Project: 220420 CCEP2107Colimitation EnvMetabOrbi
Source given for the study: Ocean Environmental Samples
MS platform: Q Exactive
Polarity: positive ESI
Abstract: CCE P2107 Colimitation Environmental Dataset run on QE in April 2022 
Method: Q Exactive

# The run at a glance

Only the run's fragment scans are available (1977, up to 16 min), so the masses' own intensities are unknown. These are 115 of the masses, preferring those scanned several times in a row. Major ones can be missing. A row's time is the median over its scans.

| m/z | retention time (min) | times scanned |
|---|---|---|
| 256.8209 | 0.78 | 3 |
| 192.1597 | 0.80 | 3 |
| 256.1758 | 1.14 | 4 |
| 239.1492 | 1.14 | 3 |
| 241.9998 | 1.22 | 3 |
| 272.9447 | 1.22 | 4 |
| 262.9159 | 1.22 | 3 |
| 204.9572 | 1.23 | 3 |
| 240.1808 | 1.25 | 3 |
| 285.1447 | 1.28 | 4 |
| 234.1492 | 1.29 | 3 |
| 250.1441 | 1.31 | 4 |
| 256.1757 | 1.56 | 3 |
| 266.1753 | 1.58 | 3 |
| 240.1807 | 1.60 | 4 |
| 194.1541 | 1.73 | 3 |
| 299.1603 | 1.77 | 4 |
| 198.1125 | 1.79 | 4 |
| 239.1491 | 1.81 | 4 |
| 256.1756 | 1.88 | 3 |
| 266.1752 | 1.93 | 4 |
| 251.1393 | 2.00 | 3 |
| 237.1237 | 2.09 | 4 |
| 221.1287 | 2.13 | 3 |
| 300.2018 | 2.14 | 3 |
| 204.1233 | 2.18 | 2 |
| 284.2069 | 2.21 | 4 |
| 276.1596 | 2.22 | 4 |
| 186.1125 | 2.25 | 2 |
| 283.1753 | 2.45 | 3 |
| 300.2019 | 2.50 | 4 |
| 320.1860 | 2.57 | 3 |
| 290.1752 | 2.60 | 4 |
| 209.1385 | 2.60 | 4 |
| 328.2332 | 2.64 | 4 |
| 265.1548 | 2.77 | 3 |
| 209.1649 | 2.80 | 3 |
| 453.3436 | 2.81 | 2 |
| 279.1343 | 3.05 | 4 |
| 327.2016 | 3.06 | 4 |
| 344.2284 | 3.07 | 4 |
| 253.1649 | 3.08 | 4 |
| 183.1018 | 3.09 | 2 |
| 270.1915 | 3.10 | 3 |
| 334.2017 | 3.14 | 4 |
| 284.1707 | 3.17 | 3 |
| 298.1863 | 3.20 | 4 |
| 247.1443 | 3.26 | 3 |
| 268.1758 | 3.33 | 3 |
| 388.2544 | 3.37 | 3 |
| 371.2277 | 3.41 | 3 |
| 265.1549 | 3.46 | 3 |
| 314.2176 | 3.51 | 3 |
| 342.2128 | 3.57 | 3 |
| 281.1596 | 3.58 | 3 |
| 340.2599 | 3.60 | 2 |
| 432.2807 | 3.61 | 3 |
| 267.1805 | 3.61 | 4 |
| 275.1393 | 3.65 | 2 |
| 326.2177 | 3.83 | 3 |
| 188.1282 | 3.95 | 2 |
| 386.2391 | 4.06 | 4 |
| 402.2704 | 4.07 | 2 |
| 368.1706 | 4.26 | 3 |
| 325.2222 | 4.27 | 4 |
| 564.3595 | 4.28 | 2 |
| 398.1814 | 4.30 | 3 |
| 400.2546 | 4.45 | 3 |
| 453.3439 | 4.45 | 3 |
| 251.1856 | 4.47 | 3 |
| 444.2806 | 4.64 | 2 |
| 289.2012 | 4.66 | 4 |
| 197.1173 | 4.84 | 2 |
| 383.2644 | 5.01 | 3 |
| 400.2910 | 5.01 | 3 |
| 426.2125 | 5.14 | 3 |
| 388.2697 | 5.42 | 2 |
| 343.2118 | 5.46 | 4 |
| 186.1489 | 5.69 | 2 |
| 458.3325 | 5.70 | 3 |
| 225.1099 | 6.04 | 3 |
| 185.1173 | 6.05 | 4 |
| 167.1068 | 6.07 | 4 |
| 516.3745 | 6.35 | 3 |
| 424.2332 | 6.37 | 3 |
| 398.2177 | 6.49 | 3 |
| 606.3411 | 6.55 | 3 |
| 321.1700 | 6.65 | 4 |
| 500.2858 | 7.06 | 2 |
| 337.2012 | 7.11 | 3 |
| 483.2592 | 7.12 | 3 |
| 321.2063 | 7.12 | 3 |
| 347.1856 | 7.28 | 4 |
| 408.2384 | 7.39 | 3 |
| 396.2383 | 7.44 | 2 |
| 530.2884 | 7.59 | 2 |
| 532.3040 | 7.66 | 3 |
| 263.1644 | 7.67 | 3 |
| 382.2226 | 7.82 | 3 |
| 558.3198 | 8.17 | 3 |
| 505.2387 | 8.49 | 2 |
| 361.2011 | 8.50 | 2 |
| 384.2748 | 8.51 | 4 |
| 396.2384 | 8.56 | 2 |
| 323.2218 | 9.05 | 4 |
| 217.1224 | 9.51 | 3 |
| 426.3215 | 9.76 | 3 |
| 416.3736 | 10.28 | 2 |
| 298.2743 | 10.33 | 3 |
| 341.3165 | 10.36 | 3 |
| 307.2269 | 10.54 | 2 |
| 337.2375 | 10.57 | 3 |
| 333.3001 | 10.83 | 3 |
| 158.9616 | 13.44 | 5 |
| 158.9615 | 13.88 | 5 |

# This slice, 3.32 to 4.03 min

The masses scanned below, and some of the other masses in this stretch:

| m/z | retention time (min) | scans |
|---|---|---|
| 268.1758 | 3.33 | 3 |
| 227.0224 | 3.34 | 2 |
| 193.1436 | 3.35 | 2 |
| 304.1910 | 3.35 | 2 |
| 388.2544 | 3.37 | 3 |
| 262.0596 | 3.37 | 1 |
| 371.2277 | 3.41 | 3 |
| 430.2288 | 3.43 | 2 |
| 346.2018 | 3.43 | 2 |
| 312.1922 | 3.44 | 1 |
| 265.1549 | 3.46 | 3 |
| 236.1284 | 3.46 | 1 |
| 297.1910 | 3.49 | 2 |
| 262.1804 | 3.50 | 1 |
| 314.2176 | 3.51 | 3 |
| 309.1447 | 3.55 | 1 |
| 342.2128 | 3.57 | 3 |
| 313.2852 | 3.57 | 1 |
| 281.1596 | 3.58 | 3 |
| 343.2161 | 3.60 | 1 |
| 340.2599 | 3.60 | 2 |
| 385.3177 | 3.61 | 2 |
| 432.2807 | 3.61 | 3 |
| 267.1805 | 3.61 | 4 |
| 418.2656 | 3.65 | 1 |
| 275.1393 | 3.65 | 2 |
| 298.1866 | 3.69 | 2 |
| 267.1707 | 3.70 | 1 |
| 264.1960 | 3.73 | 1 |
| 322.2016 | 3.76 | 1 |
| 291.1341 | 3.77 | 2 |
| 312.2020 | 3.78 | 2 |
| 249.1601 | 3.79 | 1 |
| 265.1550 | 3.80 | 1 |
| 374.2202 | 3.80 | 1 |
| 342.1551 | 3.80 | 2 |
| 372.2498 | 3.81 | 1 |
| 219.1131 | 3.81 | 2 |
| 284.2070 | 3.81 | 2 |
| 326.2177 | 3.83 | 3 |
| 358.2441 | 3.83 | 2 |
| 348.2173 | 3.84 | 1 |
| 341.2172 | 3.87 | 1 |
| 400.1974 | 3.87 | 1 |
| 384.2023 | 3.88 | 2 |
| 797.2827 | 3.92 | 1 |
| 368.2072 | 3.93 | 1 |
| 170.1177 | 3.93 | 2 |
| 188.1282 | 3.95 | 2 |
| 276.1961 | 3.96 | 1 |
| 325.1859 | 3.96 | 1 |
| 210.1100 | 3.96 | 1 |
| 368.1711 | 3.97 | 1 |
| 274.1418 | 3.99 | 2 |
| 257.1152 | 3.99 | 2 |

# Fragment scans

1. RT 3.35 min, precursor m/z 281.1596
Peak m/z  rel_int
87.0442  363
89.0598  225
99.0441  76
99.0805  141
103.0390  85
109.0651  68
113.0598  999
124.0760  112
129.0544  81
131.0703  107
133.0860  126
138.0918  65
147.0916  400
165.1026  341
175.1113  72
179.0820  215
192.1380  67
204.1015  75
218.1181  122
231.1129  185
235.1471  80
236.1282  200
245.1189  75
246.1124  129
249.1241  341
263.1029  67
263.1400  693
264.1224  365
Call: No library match. No formula scored well. Fragments with one fitting formula: 165.1026 C9H13N2O+, 147.0916 C9H11N2+, 138.0918 C8H12NO+, 133.0860 C6H13O3+, 131.0703 C6H11O3+, 124.0760 C7H10NO+, 103.0390 C4H7O3+, 99.0805 C6H11O+, 89.0598 C4H9O2+, 87.0442 C4H7O2+.

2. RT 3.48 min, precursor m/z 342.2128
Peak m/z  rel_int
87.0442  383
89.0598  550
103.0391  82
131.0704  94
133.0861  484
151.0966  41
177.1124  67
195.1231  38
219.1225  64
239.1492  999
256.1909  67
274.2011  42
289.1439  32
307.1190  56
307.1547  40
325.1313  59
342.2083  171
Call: Ion C14H32NO8+, likely [M+NH4]+ of C14H28O8; structure open. (p = 0.84).
Candidates for C14H28O8 [M+NH4]+, with the chance of each:
COC(=O)CCOCCOCCOCCOCCOCCO 0.05
CC(C)(OCCOCCOCCOCCOCCO)C(=O)O (in silico) 0.04
formylmethyl hexaethylene glycol, O=CCOCCOCCOCCOCCOCCOCCO 0.03
other 0.88
Assigned peaks:
239.1492: C10H23O6+
177.1124: C8H17O4+
151.0966: C6H15O4+
133.0861: C6H13O3+
131.0704: C6H11O3+
103.0391: C4H7O3+
89.0598: C4H9O2+
87.0442: C4H7O2+

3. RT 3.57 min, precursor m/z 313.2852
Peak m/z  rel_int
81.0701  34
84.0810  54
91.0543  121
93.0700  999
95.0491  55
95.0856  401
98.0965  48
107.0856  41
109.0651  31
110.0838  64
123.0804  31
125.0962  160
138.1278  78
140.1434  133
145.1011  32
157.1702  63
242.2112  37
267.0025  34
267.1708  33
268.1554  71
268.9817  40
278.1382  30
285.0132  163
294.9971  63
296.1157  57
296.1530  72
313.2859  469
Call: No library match. Candidate ion formulas, none certain: C18H37N2O2+ 0.42. Fragments with one fitting formula: 157.1702 C9H21N2+, 140.1434 C9H18N+, 138.1278 C9H16N+, 125.0962 C8H13O+, 95.0856 C7H11+, 95.0491 C6H7O+, 93.0700 C7H9+, 91.0543 C7H7+, 84.0810 C5H10N+.

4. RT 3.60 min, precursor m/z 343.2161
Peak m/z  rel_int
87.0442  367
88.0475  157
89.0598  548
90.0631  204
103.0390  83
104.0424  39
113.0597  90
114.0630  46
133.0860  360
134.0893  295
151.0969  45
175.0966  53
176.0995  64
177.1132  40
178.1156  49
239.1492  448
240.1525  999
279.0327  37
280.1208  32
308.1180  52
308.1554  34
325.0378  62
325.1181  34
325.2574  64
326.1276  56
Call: Ion formula probably C14H32NO8+. The selected precursor is its M+1 isotope peak. (p = 0.59)

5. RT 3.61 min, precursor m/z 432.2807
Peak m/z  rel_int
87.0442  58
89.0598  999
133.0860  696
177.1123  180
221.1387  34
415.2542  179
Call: [M+NH4]+ of C18H38O10, probably Nonaethylene glycol, OCCOCCOCCOCCOCCOCCOCCOCCOCCO. (p = 0.88).
Candidates for C18H38O10 [M+NH4]+, with the chance of each:
Nonaethylene glycol, OCCOCCOCCOCCOCCOCCOCCOCCOCCO 0.88
other 0.12
Assigned peaks:
415.2542: C18H39O10+
177.1123: C8H17O4+ (piece *CCOCCOCCOCCO)
133.0860: C6H13O3+ (piece *CCOCCOCCO)
89.0598: C4H9O2+ (piece *CCOCCO)
87.0442: C4H7O2+

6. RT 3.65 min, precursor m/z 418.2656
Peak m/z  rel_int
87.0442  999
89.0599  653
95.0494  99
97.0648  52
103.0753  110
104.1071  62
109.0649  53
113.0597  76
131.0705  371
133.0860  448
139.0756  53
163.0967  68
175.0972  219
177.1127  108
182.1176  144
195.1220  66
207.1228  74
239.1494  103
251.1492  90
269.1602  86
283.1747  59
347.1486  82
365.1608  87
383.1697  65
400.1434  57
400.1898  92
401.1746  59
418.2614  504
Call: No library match. No formula scored well. Fragments with one fitting formula: 163.0967 C7H15O4+, 139.0756 C8H11O2+, 133.0860 C6H13O3+, 131.0705 C6H11O3+, 113.0597 C6H9O2+, 109.0649 C7H9O+, 104.1071 C5H14NO+, 103.0753 C5H11O2+, 97.0648 C6H9O+, 95.0494 C6H7O+, 89.0599 C4H9O2+, 87.0442 C4H7O2+.

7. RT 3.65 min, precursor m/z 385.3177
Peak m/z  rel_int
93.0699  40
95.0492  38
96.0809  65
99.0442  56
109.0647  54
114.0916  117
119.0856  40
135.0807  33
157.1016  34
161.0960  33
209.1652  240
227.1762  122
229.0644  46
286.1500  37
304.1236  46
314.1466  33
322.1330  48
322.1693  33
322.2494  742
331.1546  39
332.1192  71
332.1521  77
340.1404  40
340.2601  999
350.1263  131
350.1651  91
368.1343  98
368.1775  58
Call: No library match. Candidate ion formulas, none certain: C20H41N4O3+ 0.34. Losses from the precursor: C2H7N to 340.2601. Fragments with one fitting formula: 114.0916 C6H12NO+, 109.0647 C7H9O+, 99.0442 C5H7O2+, 96.0809 C6H10N+.

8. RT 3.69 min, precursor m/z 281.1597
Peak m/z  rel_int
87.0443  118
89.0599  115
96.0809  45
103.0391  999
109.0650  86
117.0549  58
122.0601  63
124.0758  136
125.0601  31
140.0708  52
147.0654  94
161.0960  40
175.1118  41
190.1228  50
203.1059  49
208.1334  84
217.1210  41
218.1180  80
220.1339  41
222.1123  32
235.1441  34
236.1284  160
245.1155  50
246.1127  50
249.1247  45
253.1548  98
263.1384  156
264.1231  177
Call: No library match. Candidate ion formulas, none certain: C12H25O7+ 0.18. Fragments with one fitting formula: 147.0654 C6H11O4+, 140.0708 C7H10NO2+, 124.0758 C7H10NO+, 122.0601 C7H8NO+, 117.0549 C5H9O3+, 103.0391 C4H7O3+, 89.0599 C4H9O2+, 87.0443 C4H7O2+.

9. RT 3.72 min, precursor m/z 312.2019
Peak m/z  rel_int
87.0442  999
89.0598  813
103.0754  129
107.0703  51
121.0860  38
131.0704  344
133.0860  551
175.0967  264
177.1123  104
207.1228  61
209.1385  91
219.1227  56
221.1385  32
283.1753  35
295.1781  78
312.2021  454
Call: Ion C13H30NO7+, likely [M+NH4]+ of C13H26O7; structure open. (p = 0.80).
Candidates for C13H26O7 [M+NH4]+, with the chance of each:
COCCOCCOCCOCCOCCC(=O)OC 0.29
OCCOCCOCCOCCOCCOCC1CO1 0.04
COCCOCCOCCOCCOCCOCC=O 0.04
other 0.63
Assigned peaks:
312.2021: precursor
219.1227: C10H19O5+
209.1385: C9H21O5+
207.1228: C9H19O5+
177.1123: C8H17O4+
133.0860: C6H13O3+
131.0704: C6H11O3+
107.0703: C4H11O3+
103.0754: C5H11O2+
89.0598: C4H9O2+
87.0442: C4H7O2+

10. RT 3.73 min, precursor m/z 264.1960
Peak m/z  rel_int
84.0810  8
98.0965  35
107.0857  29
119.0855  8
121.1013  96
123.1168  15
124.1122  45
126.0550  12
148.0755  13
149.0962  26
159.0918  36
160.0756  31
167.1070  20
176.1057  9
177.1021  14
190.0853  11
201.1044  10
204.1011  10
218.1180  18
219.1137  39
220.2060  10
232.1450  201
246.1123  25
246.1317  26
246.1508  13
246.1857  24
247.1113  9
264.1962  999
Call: Ion C16H26NO2+, likely [M+H]+ of C16H25NO2; structure open.

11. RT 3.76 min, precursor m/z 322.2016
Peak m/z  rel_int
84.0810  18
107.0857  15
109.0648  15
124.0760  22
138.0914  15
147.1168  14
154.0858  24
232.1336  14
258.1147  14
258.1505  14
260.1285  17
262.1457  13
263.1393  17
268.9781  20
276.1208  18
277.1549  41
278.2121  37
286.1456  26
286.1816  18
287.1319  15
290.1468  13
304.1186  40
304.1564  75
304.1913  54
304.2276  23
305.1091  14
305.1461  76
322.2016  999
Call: Ion formula probably C18H28NO4+. The call may need more than this one scan.

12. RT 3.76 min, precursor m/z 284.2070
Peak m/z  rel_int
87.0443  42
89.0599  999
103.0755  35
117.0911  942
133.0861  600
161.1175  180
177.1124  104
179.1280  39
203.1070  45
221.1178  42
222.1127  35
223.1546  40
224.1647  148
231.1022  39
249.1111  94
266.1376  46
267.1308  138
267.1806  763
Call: [M+NH4]+ of C12H26O6; a weak lead is 3,6,9,12,15-Pentaoxaheptadecan-1-ol, CCOCCOCCOCCOCCOCCO or something close to it. (p = 0.50). Likely class: Organooxygen compounds.
Candidates for C12H26O6 [M+NH4]+, with the chance of each:
3,6,9,12,15-Pentaoxaheptadecan-1-ol, CCOCCOCCOCCOCCOCCO 0.34
other 0.66
Assigned peaks:
267.1806: C12H27O6+
223.1546: C10H23O5+
133.0861: C6H13O3+
117.0911: C6H13O2+
89.0599: C4H9O2+
87.0443: C4H7O2+

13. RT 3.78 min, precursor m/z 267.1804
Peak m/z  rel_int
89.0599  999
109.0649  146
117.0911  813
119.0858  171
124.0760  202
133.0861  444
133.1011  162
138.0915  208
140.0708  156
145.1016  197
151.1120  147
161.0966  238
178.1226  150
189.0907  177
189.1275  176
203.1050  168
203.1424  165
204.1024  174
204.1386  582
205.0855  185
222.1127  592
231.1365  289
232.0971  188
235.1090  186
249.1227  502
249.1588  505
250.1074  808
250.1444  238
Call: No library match. No formula scored well. Fragments with one fitting formula: 140.0708 C7H10NO2+, 138.0915 C8H12NO+, 133.0861 C6H13O3+, 124.0760 C7H10NO+, 117.0911 C6H13O2+, 89.0599 C4H9O2+.

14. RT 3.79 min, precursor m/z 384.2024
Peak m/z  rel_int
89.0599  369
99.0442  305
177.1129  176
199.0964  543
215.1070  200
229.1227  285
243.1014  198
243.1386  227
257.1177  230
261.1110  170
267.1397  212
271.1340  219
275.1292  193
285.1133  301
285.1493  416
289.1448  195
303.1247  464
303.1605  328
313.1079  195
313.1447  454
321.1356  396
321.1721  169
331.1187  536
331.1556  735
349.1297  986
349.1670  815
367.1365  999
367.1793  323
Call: Ion C19H30NO7+, likely [M+NH4]+ of C19H26O7; structure open.

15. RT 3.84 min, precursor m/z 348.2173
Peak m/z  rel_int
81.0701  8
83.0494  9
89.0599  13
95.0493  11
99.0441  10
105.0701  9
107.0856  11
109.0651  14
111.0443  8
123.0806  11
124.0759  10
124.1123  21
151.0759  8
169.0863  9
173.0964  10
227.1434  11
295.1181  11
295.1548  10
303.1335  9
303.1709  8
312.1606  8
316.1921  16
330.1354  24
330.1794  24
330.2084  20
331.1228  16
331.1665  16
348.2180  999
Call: Ion formula probably C20H30NO4+. (p = 0.79).
Assigned peaks:
348.2180: precursor
227.1434: C16H19O+
173.0964: C12H13O+
169.0863: C9H13O3+
151.0759: C9H11O2+
124.1123: C8H14N+
124.0759: C7H10NO+
123.0806: C8H11O+
111.0443: C6H7O2+
109.0651: C7H9O+
107.0856: C8H11+
105.0701: C8H9+
99.0441: C5H7O2+
95.0493: C6H7O+
83.0494: C5H7O+
81.0701: C6H9+

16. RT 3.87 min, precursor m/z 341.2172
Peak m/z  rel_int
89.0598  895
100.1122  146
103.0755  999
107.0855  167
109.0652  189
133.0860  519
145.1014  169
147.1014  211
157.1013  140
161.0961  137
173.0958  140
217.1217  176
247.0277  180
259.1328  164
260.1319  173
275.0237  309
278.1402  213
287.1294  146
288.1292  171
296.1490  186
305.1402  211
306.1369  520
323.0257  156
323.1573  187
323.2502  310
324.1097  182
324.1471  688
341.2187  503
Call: Ion formula probably C15H33O8+. (p = 0.57).
Candidates for C15H32O8 [M+H]+, with the chance of each:
COCCOCCOCCOCCOCCOCCOCCO 0.38
other 0.62
Assigned peaks:
341.2187: precursor
173.0958: C12H13O+
161.0961: C11H13O+
157.1013: C12H13+
147.1014: C7H15O3+
145.1014: C11H13+
133.0860: C6H13O3+
109.0652: C7H9O+
107.0855: C8H11+
103.0755: C5H11O2+
89.0598: C4H9O2+

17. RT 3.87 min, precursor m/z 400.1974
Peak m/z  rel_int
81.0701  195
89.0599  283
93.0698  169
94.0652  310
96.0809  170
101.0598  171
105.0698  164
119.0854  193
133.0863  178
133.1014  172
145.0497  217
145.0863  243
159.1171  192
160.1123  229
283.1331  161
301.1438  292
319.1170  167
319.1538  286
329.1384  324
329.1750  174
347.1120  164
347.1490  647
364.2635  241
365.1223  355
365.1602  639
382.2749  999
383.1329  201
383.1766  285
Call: Ion formula probably C19H30NO8+. This scan alone may not settle the call. (p = 0.79).
Assigned peaks:
365.1602: C19H25O7+
347.1490: C19H23O6+
329.1384: C19H21O5+
319.1538: C18H23O5+
301.1438: C18H21O4+
283.1331: C18H19O3+
160.1123: C11H14N+
159.1171: C12H15+
145.0863: C7H13O3+
145.0497: C6H9O4+
133.1014: C10H13+
133.0863: C6H13O3+
119.0854: C9H11+
105.0698: C8H9+
101.0598: C5H9O2+
93.0698: C7H9+
89.0599: C4H9O2+
81.0701: C6H9+

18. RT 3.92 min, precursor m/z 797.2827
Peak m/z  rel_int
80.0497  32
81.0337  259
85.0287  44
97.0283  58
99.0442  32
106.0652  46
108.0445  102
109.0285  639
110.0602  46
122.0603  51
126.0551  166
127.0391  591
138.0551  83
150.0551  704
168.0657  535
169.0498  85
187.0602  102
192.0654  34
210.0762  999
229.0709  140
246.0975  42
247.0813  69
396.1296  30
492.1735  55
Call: Ion formula probably C32H49N2O21+. (p = 0.55).
Assigned peaks:
247.0813: C10H15O7+
246.0975: C10H16NO6+
229.0709: C10H13O6+
210.0762: C10H12NO4+
187.0602: C8H11O5+
169.0498: C8H9O4+
168.0657: C8H10NO3+
150.0551: C8H8NO2+
138.0551: C7H8NO2+
127.0391: C6H7O3+
126.0551: C6H8NO2+
122.0603: C7H8NO+
110.0602: C6H8NO+
109.0285: C6H5O2+
108.0445: C6H6NO+
106.0652: C7H8N+
97.0283: C5H5O2+
85.0287: C4H5O2+
81.0337: C5H5O+

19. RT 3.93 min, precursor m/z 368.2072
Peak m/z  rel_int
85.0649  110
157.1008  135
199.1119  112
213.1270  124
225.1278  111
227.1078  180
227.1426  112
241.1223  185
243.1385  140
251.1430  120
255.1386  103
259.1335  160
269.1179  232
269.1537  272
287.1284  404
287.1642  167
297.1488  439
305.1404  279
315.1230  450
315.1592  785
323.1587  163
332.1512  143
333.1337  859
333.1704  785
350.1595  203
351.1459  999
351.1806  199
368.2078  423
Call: Ion C19H30NO6+, likely [M+NH4]+ of C19H26O6; structure open. (p = 0.99).
Assigned peaks:
368.2078: precursor
351.1806: C19H27O6+
333.1704: C19H25O5+
315.1592: C19H23O4+
297.1488: C19H21O3+
287.1642: C18H23O3+
287.1284: C17H19O4+
269.1537: C18H21O2+
269.1179: C17H17O3+
259.1335: C16H19O3+
255.1386: C17H19O2+
251.1430: C18H19O+
243.1385: C16H19O2+
241.1223: C16H17O2+
227.1426: C16H19O+
225.1278: C16H17O+
199.1119: C14H15O+
157.1008: C12H13+
85.0649: C5H9O+

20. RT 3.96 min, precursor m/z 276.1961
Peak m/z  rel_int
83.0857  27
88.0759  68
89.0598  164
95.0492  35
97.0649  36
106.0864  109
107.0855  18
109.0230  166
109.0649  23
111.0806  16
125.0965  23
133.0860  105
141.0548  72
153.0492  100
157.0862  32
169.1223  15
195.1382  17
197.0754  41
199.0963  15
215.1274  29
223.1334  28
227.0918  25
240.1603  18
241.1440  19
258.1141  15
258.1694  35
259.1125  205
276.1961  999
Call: Ion formula probably C17H26NO2+.

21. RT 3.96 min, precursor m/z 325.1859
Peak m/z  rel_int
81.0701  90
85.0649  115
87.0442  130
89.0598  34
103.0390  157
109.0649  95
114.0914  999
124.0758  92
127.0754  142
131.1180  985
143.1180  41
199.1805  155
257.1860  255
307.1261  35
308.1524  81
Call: Ion formula probably C14H29O8+. This scan alone may not settle the call. Much of the strong signal is not assigned to this ion.

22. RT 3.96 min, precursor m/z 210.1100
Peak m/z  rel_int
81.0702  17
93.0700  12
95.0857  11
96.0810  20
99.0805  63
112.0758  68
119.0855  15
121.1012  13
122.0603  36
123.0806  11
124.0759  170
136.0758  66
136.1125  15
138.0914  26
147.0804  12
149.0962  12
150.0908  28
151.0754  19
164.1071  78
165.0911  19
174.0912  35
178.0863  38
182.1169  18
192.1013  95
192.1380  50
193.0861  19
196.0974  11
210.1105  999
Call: Ion formula probably C9H17NNaO3+. (p = 0.52).
Assigned peaks:
210.1105: precursor
151.0754: C9H11O2+
150.0908: C9H12NO+
138.0914: C8H12NO+
136.1125: C9H14N+
136.0758: C8H10NO+
124.0759: C7H10NO+
123.0806: C8H11O+
122.0603: C7H8NO+
121.1012: C9H13+
119.0855: C9H11+
112.0758: C6H10NO+
99.0805: C6H11O+
96.0810: C6H10N+
95.0857: C7H11+
93.0700: C7H9+
81.0702: C6H9+

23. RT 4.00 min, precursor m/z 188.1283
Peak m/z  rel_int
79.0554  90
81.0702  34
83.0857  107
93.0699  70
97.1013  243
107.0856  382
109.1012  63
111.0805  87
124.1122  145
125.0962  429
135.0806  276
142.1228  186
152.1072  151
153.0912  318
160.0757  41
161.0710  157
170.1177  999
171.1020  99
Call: [M+H]+ of C9H17NO3; best candidate, uncertain: 9-amino-9-oxononanoic acid, NC(=O)CCCCCCCC(=O)O. (p = 0.53).
Candidates for C9H17NO3 [M+H]+, with the chance of each:
9-amino-9-oxononanoic acid, NC(=O)CCCCCCCC(=O)O 0.53
8-amino-7-oxononanoic acid, CC(N)C(=O)CCCCCC(=O)O 0.07
8-amino-2-methyl-8-oxooctanoic acid, CC(CCCCCC(N)=O)C(=O)O 0.05
other 0.35
Assigned peaks:
171.1020: C9H15O3+
170.1177: C9H16NO2+
153.0912: C9H13O2+
152.1072: C9H14NO+
142.1228: C8H16NO+
135.0806: C9H11O+
125.0962: C8H13O+
124.1122: C8H14N+
111.0805: C7H11O+
109.1012: C8H13+
107.0856: C8H11+
97.1013: C7H13+
93.0699: C7H9+
83.0857: C6H11+

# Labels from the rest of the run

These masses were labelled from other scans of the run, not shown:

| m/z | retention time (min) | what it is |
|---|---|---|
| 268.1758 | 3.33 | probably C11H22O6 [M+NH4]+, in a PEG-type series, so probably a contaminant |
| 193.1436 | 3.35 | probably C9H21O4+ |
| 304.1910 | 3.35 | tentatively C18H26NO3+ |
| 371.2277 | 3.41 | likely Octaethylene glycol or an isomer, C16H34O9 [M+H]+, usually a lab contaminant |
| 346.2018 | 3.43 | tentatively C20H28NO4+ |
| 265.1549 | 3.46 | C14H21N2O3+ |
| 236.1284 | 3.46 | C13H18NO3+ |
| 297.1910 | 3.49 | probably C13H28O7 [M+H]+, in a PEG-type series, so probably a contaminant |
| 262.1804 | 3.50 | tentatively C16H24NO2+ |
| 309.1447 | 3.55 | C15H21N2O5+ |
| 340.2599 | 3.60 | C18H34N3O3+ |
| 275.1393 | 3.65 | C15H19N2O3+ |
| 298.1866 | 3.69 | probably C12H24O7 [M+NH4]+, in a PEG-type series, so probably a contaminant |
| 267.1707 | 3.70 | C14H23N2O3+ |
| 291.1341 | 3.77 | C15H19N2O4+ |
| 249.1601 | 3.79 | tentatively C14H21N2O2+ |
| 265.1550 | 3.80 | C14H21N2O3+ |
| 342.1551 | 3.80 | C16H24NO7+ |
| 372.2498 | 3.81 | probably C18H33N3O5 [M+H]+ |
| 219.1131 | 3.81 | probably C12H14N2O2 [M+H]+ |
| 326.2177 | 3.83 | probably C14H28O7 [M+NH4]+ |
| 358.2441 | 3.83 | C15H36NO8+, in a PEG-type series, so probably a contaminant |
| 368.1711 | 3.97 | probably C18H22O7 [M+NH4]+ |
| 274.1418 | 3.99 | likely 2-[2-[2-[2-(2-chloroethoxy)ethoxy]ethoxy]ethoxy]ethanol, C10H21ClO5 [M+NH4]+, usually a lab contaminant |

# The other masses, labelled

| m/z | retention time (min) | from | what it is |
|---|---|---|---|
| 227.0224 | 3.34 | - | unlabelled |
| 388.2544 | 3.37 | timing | probably [M+NH4]+ of the molecule that gives 371.2277 (likely Octaethylene glycol or an isomer), usually a lab contaminant |
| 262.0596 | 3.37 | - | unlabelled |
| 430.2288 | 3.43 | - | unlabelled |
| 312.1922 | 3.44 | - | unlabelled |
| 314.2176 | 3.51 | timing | probably [M+NH4]+ of the molecule that gives 297.1910 (C13H28O7), in a PEG-type series, so probably a contaminant |
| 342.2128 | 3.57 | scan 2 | probably C14H28O8 [M+NH4]+, in a PEG-type series, so probably a contaminant |
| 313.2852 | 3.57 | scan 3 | unlabelled |
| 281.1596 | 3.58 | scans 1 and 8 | unlabelled |
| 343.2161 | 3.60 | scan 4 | perhaps an isotope peak of C14H32NO8+ |
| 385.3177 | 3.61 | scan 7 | unlabelled |
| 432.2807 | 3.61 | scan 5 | likely Nonaethylene glycol, C18H38O10 [M+NH4]+, usually a lab contaminant |
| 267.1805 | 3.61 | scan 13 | unlabelled |
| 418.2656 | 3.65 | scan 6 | unlabelled |
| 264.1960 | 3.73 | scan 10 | probably C16H25NO2 [M+H]+ |
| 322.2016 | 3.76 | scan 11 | tentatively C18H28NO4+ |
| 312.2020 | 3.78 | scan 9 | probably C13H26O7 [M+NH4]+, in a PEG-type series, so probably a contaminant |
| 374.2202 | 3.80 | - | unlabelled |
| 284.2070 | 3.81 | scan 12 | tentatively 3,6,9,12,15-Pentaoxaheptadecan-1-ol or an isomer, C12H26O6 [M+NH4]+, usually a lab contaminant |
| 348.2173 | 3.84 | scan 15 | tentatively C20H30NO4+ |
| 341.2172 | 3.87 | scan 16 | tentatively C15H33O8+, in a PEG-type series, so probably a contaminant |
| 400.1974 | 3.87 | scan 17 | tentatively C19H30NO8+ |
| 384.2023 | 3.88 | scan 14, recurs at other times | probably C19H26O7 [M+NH4]+ (perhaps background, or a peak's tail) |
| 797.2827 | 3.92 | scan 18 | tentatively C32H49N2O21+ |
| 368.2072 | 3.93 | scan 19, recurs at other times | probably C19H26O6 [M+NH4]+ (perhaps background, or a peak's tail) |
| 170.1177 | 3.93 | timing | probably [M+H-H2O]+ of the molecule that gives 188.1282 (tentatively 9-amino-9-oxononanoic acid) |
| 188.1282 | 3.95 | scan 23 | tentatively 9-amino-9-oxononanoic acid, C9H17NO3 [M+H]+ |
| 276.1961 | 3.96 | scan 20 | tentatively C17H26NO2+ |
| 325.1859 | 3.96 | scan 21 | tentatively C14H29O8+ (the spectrum may be mixed) |
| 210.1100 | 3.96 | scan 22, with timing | probably [M+Na]+ of the molecule that gives 188.1282 (tentatively 9-amino-9-oxononanoic acid) |
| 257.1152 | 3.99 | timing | probably [M+H]+ of the molecule that gives 274.1418 (C10H21ClO5), usually a lab contaminant |

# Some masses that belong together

- At 3.41 min, 2 masses probably come from one molecule, likely Octaethylene glycol or an isomer (C16H34O9), usually a lab contaminant: 371.2277 [M+H]+ and 388.2544 [M+NH4]+.
- At 3.49 min, 2 masses probably come from one molecule, C13H28O7, in a PEG-type series, so probably a contaminant: 297.1910 [M+H]+ and 314.2176 [M+NH4]+.
- At 3.95 min, 3 masses probably come from one molecule, tentatively 9-amino-9-oxononanoic acid (C9H17NO3): 188.1282 [M+H]+, 210.1100 [M+Na]+ and 170.1177 [M+H-H2O]+.
- At 3.99 min, 2 masses probably come from one molecule, likely 2-[2-[2-[2-(2-chloroethoxy)ethoxy]ethoxy]ethoxy]ethanol (C10H21ClO5), usually a lab contaminant: 274.1418 [M+NH4]+ and 257.1152 [M+H]+.